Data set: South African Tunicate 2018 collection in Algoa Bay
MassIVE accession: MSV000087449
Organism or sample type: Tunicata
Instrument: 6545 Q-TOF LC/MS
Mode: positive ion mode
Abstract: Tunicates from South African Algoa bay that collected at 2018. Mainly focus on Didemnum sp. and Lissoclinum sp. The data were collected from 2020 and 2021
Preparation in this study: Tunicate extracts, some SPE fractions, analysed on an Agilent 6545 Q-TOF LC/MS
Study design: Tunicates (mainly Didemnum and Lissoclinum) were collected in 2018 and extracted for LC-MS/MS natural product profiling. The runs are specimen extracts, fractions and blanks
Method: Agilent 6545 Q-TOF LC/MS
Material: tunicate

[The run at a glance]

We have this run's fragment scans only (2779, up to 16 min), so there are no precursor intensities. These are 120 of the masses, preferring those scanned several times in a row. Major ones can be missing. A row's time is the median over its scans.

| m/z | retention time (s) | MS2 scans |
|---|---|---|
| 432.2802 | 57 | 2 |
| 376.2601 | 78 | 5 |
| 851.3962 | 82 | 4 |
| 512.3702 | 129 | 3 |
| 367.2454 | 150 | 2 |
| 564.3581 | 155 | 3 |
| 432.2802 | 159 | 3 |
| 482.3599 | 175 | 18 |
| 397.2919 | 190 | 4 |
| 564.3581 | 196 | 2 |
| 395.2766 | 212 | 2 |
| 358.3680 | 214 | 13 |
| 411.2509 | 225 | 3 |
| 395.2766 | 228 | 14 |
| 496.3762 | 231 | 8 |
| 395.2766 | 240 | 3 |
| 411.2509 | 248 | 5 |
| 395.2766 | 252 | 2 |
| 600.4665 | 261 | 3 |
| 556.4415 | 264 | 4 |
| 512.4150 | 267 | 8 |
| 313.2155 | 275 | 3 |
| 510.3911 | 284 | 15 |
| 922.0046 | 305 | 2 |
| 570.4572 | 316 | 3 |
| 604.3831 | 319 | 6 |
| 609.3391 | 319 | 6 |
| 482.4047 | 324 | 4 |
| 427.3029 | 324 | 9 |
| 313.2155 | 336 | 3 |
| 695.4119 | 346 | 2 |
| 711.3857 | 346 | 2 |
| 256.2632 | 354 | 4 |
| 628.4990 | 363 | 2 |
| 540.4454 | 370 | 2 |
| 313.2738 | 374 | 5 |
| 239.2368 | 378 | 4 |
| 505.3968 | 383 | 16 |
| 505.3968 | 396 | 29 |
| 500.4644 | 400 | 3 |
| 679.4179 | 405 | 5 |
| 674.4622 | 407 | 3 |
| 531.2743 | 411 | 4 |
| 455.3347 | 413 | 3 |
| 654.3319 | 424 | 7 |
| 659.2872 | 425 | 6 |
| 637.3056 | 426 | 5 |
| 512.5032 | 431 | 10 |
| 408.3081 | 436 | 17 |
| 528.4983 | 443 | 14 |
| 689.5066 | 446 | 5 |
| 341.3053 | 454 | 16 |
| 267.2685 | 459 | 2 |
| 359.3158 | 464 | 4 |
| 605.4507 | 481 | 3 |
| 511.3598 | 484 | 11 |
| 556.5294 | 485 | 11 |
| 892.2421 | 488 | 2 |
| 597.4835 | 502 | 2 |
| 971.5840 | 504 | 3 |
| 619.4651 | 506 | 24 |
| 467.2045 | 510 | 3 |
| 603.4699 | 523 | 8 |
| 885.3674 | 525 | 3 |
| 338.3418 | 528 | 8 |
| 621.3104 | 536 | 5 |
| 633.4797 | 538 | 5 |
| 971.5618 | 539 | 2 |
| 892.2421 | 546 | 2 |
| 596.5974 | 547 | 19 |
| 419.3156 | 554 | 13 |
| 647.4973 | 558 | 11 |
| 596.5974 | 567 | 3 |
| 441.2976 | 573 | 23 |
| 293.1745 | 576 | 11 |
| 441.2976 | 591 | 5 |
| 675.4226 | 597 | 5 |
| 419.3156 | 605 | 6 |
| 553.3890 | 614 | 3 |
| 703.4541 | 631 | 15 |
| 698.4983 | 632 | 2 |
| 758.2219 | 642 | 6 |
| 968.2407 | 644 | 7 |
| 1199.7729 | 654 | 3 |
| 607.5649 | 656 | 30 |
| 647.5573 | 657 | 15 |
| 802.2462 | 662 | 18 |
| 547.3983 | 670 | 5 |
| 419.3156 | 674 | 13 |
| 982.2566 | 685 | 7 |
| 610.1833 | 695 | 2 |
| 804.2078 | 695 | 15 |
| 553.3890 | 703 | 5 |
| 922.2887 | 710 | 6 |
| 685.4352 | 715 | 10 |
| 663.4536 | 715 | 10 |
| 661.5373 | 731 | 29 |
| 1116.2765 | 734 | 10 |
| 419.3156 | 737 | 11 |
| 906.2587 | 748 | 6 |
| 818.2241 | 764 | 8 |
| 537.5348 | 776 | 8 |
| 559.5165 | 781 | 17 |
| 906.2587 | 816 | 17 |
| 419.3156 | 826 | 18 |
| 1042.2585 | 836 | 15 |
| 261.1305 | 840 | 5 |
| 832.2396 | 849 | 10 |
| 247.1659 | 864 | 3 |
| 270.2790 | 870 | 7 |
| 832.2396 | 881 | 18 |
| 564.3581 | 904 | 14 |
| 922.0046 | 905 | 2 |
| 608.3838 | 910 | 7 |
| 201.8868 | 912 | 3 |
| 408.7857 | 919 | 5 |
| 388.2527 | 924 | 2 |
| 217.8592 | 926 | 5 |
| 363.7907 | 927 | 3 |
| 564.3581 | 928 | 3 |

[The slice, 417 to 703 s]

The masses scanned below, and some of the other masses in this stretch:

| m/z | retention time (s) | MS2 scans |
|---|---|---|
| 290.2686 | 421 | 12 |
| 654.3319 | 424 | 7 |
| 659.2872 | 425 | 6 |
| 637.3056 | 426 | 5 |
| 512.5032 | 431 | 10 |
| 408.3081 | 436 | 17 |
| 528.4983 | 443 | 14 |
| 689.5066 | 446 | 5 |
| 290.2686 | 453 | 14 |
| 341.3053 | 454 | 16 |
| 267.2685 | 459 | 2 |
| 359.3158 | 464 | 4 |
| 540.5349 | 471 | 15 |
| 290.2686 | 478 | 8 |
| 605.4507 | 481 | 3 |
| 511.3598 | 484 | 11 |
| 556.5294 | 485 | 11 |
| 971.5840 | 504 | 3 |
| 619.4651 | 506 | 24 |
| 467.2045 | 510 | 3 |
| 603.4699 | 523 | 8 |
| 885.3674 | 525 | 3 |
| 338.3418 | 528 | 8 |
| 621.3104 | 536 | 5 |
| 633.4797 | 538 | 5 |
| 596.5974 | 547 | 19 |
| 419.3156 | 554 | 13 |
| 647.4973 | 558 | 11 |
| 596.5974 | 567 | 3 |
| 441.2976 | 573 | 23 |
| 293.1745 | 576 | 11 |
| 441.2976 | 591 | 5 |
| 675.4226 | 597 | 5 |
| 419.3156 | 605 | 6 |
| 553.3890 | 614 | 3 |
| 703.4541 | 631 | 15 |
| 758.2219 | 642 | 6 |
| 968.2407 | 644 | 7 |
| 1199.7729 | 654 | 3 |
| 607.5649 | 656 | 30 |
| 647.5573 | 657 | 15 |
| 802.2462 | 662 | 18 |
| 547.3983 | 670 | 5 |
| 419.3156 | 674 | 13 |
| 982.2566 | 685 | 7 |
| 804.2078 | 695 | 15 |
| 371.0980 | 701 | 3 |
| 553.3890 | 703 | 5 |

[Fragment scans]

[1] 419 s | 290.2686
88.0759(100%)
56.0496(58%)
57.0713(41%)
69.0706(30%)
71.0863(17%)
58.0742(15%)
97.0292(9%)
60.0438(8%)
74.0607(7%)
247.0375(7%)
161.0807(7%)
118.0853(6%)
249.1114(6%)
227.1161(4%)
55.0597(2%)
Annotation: The ion is C16H36NO3+. Confidence 1.00.
Annotated peaks: 56.0496 C3H6N+; 60.0438 C2H6NO+; 69.0706 C5H9+; 71.0863 C5H11+; 74.0607 C3H8NO+; 88.0759 C4H10NO+; 118.0853 C5H12NO2+

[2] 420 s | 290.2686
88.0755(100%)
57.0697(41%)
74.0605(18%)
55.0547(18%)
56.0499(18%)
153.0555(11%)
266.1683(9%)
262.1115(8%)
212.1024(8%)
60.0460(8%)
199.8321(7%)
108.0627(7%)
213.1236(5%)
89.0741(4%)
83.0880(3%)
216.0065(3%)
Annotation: The ion is C16H36NO3+. Confidence 1.00.
Annotated peaks: 55.0547 C4H7+; 56.0499 C3H6N+; 57.0697 C4H9+; 74.0605 C3H8NO+; 88.0755 C4H10NO+

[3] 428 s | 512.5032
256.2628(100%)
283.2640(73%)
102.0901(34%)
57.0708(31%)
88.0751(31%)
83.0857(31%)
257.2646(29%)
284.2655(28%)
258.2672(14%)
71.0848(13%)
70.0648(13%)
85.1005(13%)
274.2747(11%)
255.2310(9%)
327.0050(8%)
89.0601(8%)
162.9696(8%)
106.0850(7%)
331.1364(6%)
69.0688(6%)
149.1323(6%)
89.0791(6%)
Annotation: The ion is C32H66NO3+. Confidence 0.95. Class: Fatty Acyls.
Annotated peaks: 69.0688 C5H9+; 70.0648 C4H8N+; 71.0848 C5H11+; 83.0857 C6H11+; 85.1005 C6H13+; 88.0751 C4H10NO+; 149.1323 C11H17+; 255.2310 C16H31O2+; 256.2628 C16H34NO+; 274.2747 C16H36NO2+; 283.2640 C18H35O2+

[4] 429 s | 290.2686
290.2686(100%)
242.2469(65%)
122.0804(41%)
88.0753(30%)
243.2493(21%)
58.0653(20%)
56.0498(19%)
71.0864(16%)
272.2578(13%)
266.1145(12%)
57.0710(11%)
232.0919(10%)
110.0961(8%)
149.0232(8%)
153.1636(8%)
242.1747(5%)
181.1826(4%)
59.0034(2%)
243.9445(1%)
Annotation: Likely formula C16H35NO3 ([M+H]+, ion C16H36NO3+). Confidence 0.80.
Annotated peaks: 56.0498 C3H6N+; 58.0653 C3H8N+; 71.0864 C5H11+; 88.0753 C4H10NO+; 110.0961 C7H12N+; 122.0804 C4H12NO3+; 153.1636 C11H21+; 242.2469 C15H32NO+ (CH4O2 lost); 272.2578 C16H34NO2+ (H2O lost); 290.2686 C16H36NO3+ precursor

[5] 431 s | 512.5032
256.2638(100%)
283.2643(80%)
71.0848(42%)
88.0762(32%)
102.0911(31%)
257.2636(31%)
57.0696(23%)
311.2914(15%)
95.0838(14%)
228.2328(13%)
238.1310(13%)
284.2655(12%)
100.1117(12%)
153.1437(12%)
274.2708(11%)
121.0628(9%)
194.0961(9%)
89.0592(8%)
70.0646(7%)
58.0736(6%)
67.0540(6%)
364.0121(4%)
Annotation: The ion is C32H66NO3+. Confidence 0.99.
Annotated peaks: 57.0696 C4H9+; 67.0540 C5H7+; 70.0646 C4H8N+; 71.0848 C5H11+; 88.0762 C4H10NO+; 100.1117 C6H14N+; 102.0911 C5H12NO+; 228.2328 C14H30NO+; 256.2638 C16H34NO+

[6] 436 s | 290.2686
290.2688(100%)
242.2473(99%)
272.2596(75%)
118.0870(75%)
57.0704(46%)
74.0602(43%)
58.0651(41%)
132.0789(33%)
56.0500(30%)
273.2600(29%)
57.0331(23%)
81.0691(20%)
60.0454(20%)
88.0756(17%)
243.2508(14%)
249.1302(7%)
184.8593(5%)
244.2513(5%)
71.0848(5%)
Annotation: The ion is C16H36NO3+. Confidence 0.95.
Annotated peaks: 56.0500 C3H6N+; 57.0331 C3H5O+; 57.0704 C4H9+; 58.0651 C3H8N+; 71.0848 C5H11+; 74.0602 C3H8NO+; 81.0691 C6H9+; 88.0756 C4H10NO+; 118.0870 C5H12NO2+; 242.2473 C15H32NO+ (CH4O2 lost); 290.2688 C16H36NO3+ precursor

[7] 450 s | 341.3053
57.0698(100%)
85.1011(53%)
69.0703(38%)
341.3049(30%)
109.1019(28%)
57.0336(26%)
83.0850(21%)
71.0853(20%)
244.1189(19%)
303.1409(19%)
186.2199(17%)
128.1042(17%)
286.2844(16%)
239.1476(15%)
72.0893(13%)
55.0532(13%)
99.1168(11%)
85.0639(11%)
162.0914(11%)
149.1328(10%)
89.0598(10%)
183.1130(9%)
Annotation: The ion is C21H41O3+. Confidence 0.99.
Annotated peaks: 55.0532 C4H7+; 57.0336 C3H5O+; 57.0698 C4H9+; 69.0703 C5H9+; 71.0853 C5H11+; 83.0850 C6H11+; 85.0639 C5H9O+; 85.1011 C6H13+; 99.1168 C7H15+; 109.1019 C8H13+; 149.1328 C11H17+; 341.3049 C21H41O3+ precursor

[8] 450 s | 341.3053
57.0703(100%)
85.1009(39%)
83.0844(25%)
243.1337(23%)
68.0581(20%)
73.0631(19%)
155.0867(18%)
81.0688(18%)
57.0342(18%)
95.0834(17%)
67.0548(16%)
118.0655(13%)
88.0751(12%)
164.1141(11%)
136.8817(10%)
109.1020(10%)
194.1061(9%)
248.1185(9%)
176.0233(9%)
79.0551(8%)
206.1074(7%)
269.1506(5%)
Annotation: The ion is C21H41O3+. Confidence 0.97.
Annotated peaks: 57.0342 C3H5O+; 57.0703 C4H9+; 67.0548 C5H7+; 81.0688 C6H9+; 83.0844 C6H11+; 85.1009 C6H13+; 109.1020 C8H13+

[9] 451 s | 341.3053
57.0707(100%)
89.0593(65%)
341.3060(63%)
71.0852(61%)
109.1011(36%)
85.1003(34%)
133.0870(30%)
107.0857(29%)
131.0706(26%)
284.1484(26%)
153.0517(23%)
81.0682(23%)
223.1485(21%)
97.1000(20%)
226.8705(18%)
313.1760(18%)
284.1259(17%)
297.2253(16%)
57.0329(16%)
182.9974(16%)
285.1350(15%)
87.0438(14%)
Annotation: The ion is C21H41O3+. Confidence 0.98.
Annotated peaks: 57.0329 C3H5O+; 57.0707 C4H9+; 71.0852 C5H11+; 85.1003 C6H13+; 87.0438 C4H7O2+; 97.1000 C7H13+; 107.0857 C8H11+; 109.1011 C8H13+; 131.0706 C6H11O3+; 341.3060 C21H41O3+ precursor

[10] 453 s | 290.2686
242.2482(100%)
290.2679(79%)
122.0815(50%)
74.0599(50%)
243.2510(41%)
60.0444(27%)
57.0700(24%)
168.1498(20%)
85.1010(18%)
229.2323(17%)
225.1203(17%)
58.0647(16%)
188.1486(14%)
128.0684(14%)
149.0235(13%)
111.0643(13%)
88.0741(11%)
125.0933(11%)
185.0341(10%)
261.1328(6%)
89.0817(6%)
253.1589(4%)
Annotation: The ion is C16H36NO3+. Confidence 0.91.
Annotated peaks: 57.0700 C4H9+; 58.0647 C3H8N+; 60.0444 C2H6NO+; 74.0599 C3H8NO+; 85.1010 C6H13+; 122.0815 C4H12NO3+; 242.2482 C15H32NO+ (CH4O2 lost); 290.2679 C16H36NO3+ precursor

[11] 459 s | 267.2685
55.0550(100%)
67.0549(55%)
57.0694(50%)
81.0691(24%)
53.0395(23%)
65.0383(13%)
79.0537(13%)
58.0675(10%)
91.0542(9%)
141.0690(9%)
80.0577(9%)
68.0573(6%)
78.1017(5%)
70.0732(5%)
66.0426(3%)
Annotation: The ion is C18H35O+. Confidence 1.00.
Annotated peaks: 55.0550 C4H7+; 57.0694 C4H9+; 65.0383 C5H5+; 67.0549 C5H7+; 79.0537 C6H7+; 81.0691 C6H9+

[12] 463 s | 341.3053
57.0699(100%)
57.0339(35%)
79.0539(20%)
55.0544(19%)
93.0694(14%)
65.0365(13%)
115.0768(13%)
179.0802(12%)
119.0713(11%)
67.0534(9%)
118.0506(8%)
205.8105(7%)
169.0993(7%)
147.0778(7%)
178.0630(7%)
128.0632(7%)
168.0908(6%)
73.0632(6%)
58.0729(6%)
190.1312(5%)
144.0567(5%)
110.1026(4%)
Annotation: The ion is C21H41O3+. Confidence 0.97.
Annotated peaks: 55.0544 C4H7+; 57.0339 C3H5O+; 57.0699 C4H9+; 67.0534 C5H7+; 79.0539 C6H7+; 93.0694 C7H9+

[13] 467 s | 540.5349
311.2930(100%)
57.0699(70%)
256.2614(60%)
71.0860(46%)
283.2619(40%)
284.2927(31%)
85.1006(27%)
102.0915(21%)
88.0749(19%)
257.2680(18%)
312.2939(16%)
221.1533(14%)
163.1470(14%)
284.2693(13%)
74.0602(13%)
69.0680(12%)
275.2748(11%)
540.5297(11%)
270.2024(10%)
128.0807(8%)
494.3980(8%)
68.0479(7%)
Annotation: The ion is C34H70NO3+. Confidence 0.95. Class: Fatty Acyls.
Annotated peaks: 57.0699 C4H9+; 71.0860 C5H11+; 74.0602 C3H8NO+; 85.1006 C6H13+; 88.0749 C4H10NO+; 102.0915 C5H12NO+; 163.1470 C12H19+; 283.2619 C18H35O2+; 311.2930 C20H39O2+; 540.5297 C34H70NO3+ precursor

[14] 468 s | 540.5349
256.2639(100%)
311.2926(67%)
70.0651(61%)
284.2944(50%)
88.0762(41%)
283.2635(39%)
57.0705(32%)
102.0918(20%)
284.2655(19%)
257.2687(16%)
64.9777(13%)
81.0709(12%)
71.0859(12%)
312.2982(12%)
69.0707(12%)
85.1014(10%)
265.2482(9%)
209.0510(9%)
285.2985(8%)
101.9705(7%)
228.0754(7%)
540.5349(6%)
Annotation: The ion is C34H70NO3+. Confidence 0.99.
Annotated peaks: 57.0705 C4H9+; 69.0707 C5H9+; 70.0651 C4H8N+; 71.0859 C5H11+; 85.1014 C6H13+; 88.0762 C4H10NO+; 102.0918 C5H12NO+; 256.2639 C16H34NO+; 283.2635 C18H35O2+; 284.2944 C18H38NO+; 540.5349 C34H70NO3+ precursor

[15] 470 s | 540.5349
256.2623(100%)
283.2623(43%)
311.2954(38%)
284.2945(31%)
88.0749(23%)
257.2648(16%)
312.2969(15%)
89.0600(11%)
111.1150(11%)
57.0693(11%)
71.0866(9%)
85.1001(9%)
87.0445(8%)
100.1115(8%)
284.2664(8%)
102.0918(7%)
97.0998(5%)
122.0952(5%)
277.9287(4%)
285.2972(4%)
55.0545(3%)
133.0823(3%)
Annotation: The ion is C34H70NO3+. Confidence 0.99.
Annotated peaks: 57.0693 C4H9+; 85.1001 C6H13+; 87.0445 C4H7O2+; 88.0749 C4H10NO+; 100.1115 C6H14N+; 102.0918 C5H12NO+; 256.2623 C16H34NO+; 283.2623 C18H35O2+; 284.2945 C18H38NO+

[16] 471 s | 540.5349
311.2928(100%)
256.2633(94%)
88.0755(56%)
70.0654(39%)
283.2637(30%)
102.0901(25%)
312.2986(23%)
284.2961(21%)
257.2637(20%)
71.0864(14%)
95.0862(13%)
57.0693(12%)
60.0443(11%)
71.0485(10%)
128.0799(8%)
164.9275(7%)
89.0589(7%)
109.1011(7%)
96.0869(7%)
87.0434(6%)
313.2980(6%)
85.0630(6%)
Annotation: The ion is C34H70NO3+. Confidence 0.95. Class: Fatty Acyls.
Annotated peaks: 57.0693 C4H9+; 60.0443 C2H6NO+; 70.0654 C4H8N+; 71.0485 C4H7O+; 87.0434 C4H7O2+; 88.0755 C4H10NO+; 95.0862 C7H11+; 109.1011 C8H13+; 256.2633 C16H34NO+; 283.2637 C18H35O2+; 311.2928 C20H39O2+

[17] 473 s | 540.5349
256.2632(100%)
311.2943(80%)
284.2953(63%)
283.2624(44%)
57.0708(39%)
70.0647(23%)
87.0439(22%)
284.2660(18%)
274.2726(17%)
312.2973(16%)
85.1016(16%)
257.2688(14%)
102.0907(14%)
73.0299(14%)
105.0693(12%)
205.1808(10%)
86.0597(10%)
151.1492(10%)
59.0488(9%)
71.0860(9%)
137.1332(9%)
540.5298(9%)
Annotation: The ion is C34H70NO3+. Confidence 0.99.
Annotated peaks: 59.0488 C3H7O+; 70.0647 C4H8N+; 71.0860 C5H11+; 85.1016 C6H13+; 86.0597 C4H8NO+; 87.0439 C4H7O2+; 102.0907 C5H12NO+; 105.0693 C8H9+; 137.1332 C10H17+; 256.2632 C16H34NO+; 274.2726 C16H36NO2+; 283.2624 C18H35O2+; 284.2953 C18H38NO+; 311.2943 C20H39O2+; 540.5298 C34H70NO3+ precursor

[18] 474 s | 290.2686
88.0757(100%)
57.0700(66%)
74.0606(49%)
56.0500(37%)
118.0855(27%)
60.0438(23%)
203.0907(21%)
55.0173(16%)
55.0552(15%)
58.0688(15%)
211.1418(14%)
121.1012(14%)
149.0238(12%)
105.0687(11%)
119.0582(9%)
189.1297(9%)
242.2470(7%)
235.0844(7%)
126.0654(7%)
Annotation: The ion is C16H36NO3+. Confidence 1.00.
Annotated peaks: 55.0173 C3H3O+; 56.0500 C3H6N+; 57.0700 C4H9+; 60.0438 C2H6NO+; 74.0606 C3H8NO+; 88.0757 C4H10NO+; 118.0855 C5H12NO2+; 121.1012 C9H13+; 242.2470 C15H32NO+ (CH4O2 lost)

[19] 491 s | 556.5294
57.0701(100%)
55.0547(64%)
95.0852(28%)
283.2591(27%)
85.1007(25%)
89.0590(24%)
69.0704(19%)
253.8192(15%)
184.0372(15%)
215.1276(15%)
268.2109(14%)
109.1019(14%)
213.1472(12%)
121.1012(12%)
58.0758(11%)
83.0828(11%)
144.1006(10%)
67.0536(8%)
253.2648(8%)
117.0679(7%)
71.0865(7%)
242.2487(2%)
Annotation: The ion is C34H70NO4+. Confidence 0.93.
Structure candidates for C34H66O4 [M+NH4]+, most likely first: 38% 2-hexadecanoyloxyethyl hexadecanoate, CCCCCCCCCCCCCCCC(=O)OCCOC(=O)CCCCCCCCCCCCCCC; 6% heptadecanoyl heptadecaneperoxoate, CCCCCCCCCCCCCCCCC(=O)OOC(=O)CCCCCCCCCCCCCCCC; 4% hexadecanoyl 5-hydroxyoctadecanoate, CCCCCCCCCCCCCCCC(=O)OC(=O)CCCC(O)CCCCCCCCCCCCC; 52% none of these
Annotated peaks: 55.0547 C4H7+; 57.0701 C4H9+; 67.0536 C5H7+; 69.0704 C5H9+; 85.1007 C6H13+; 95.0852 C7H11+; 109.1019 C8H13+; 121.1012 C9H13+; 215.1276 C11H19O4+

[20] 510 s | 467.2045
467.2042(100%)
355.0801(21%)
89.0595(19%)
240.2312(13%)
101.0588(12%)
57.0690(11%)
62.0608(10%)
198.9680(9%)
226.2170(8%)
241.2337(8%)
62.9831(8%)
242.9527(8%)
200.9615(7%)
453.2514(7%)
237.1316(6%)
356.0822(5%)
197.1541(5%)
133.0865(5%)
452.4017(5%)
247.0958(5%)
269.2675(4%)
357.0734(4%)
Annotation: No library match. No formula scored well. Small ions: 89.0595 C4H9O2+.

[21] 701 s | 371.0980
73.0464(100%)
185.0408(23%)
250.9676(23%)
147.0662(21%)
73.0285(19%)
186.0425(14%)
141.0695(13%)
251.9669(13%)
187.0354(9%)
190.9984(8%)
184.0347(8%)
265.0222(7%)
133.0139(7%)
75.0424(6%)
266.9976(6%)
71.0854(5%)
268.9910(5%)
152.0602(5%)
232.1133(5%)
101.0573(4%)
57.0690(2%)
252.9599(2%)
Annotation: Reads as siloxane background ion. Confidence 0.95.

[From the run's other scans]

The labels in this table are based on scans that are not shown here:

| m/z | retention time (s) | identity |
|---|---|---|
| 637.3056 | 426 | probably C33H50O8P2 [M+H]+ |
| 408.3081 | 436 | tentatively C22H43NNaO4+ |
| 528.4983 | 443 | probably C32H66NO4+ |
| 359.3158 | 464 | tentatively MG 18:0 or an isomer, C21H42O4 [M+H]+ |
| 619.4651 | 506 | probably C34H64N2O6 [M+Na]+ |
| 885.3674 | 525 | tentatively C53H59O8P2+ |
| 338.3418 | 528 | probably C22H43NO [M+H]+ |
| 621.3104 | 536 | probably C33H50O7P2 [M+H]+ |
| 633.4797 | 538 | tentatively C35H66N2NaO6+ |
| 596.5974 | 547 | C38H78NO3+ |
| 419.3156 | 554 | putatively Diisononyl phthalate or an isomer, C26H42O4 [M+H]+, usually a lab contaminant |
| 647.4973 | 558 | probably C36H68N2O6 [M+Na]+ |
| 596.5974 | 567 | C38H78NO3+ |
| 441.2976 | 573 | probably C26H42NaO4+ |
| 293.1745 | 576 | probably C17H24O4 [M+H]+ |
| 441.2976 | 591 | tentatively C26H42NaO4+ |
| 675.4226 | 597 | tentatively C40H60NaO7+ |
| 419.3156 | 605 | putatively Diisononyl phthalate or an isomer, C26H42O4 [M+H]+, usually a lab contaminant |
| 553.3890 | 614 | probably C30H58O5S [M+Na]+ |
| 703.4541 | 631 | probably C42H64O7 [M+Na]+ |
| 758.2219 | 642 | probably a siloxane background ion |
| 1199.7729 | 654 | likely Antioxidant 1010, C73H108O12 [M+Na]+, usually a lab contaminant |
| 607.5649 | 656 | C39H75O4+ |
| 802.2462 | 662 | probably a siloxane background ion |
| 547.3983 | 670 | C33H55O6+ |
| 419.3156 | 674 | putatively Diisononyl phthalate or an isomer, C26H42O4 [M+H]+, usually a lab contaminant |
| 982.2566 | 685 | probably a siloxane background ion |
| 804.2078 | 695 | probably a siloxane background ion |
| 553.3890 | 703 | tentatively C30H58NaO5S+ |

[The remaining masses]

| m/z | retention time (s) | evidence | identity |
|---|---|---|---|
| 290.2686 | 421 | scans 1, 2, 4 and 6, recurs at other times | probably C16H35NO3 [M+H]+ (perhaps background, or a peak's tail) |
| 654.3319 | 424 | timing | probably [M+NH4]+ of the molecule that gives 637.3056 (C33H50O8P2) |
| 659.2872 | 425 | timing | probably [M+Na]+ of the molecule that gives 637.3056 (C33H50O8P2) |
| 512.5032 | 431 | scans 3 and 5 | C32H66NO3+ |
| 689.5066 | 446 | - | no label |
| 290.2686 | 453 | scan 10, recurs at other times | C16H36NO3+ (perhaps background, or a peak's tail) |
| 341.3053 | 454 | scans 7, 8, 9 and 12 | C21H41O3+ |
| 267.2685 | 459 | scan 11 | C18H35O+ |
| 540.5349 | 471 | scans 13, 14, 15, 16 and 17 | C34H70NO3+ |
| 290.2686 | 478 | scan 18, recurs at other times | C16H36NO3+ (perhaps background, or a peak's tail) |
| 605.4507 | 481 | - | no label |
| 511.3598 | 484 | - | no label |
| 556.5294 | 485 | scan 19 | C34H70NO4+ |
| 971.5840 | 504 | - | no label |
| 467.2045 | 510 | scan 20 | no label |
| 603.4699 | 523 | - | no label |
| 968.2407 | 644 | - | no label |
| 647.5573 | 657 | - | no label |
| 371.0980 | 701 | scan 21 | probably a siloxane background ion |

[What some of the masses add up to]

- At 426 s, 3 masses probably come from one molecule, C33H50O8P2: 637.3056 [M+H]+, 659.2872 [M+Na]+ and 654.3319 [M+NH4]+.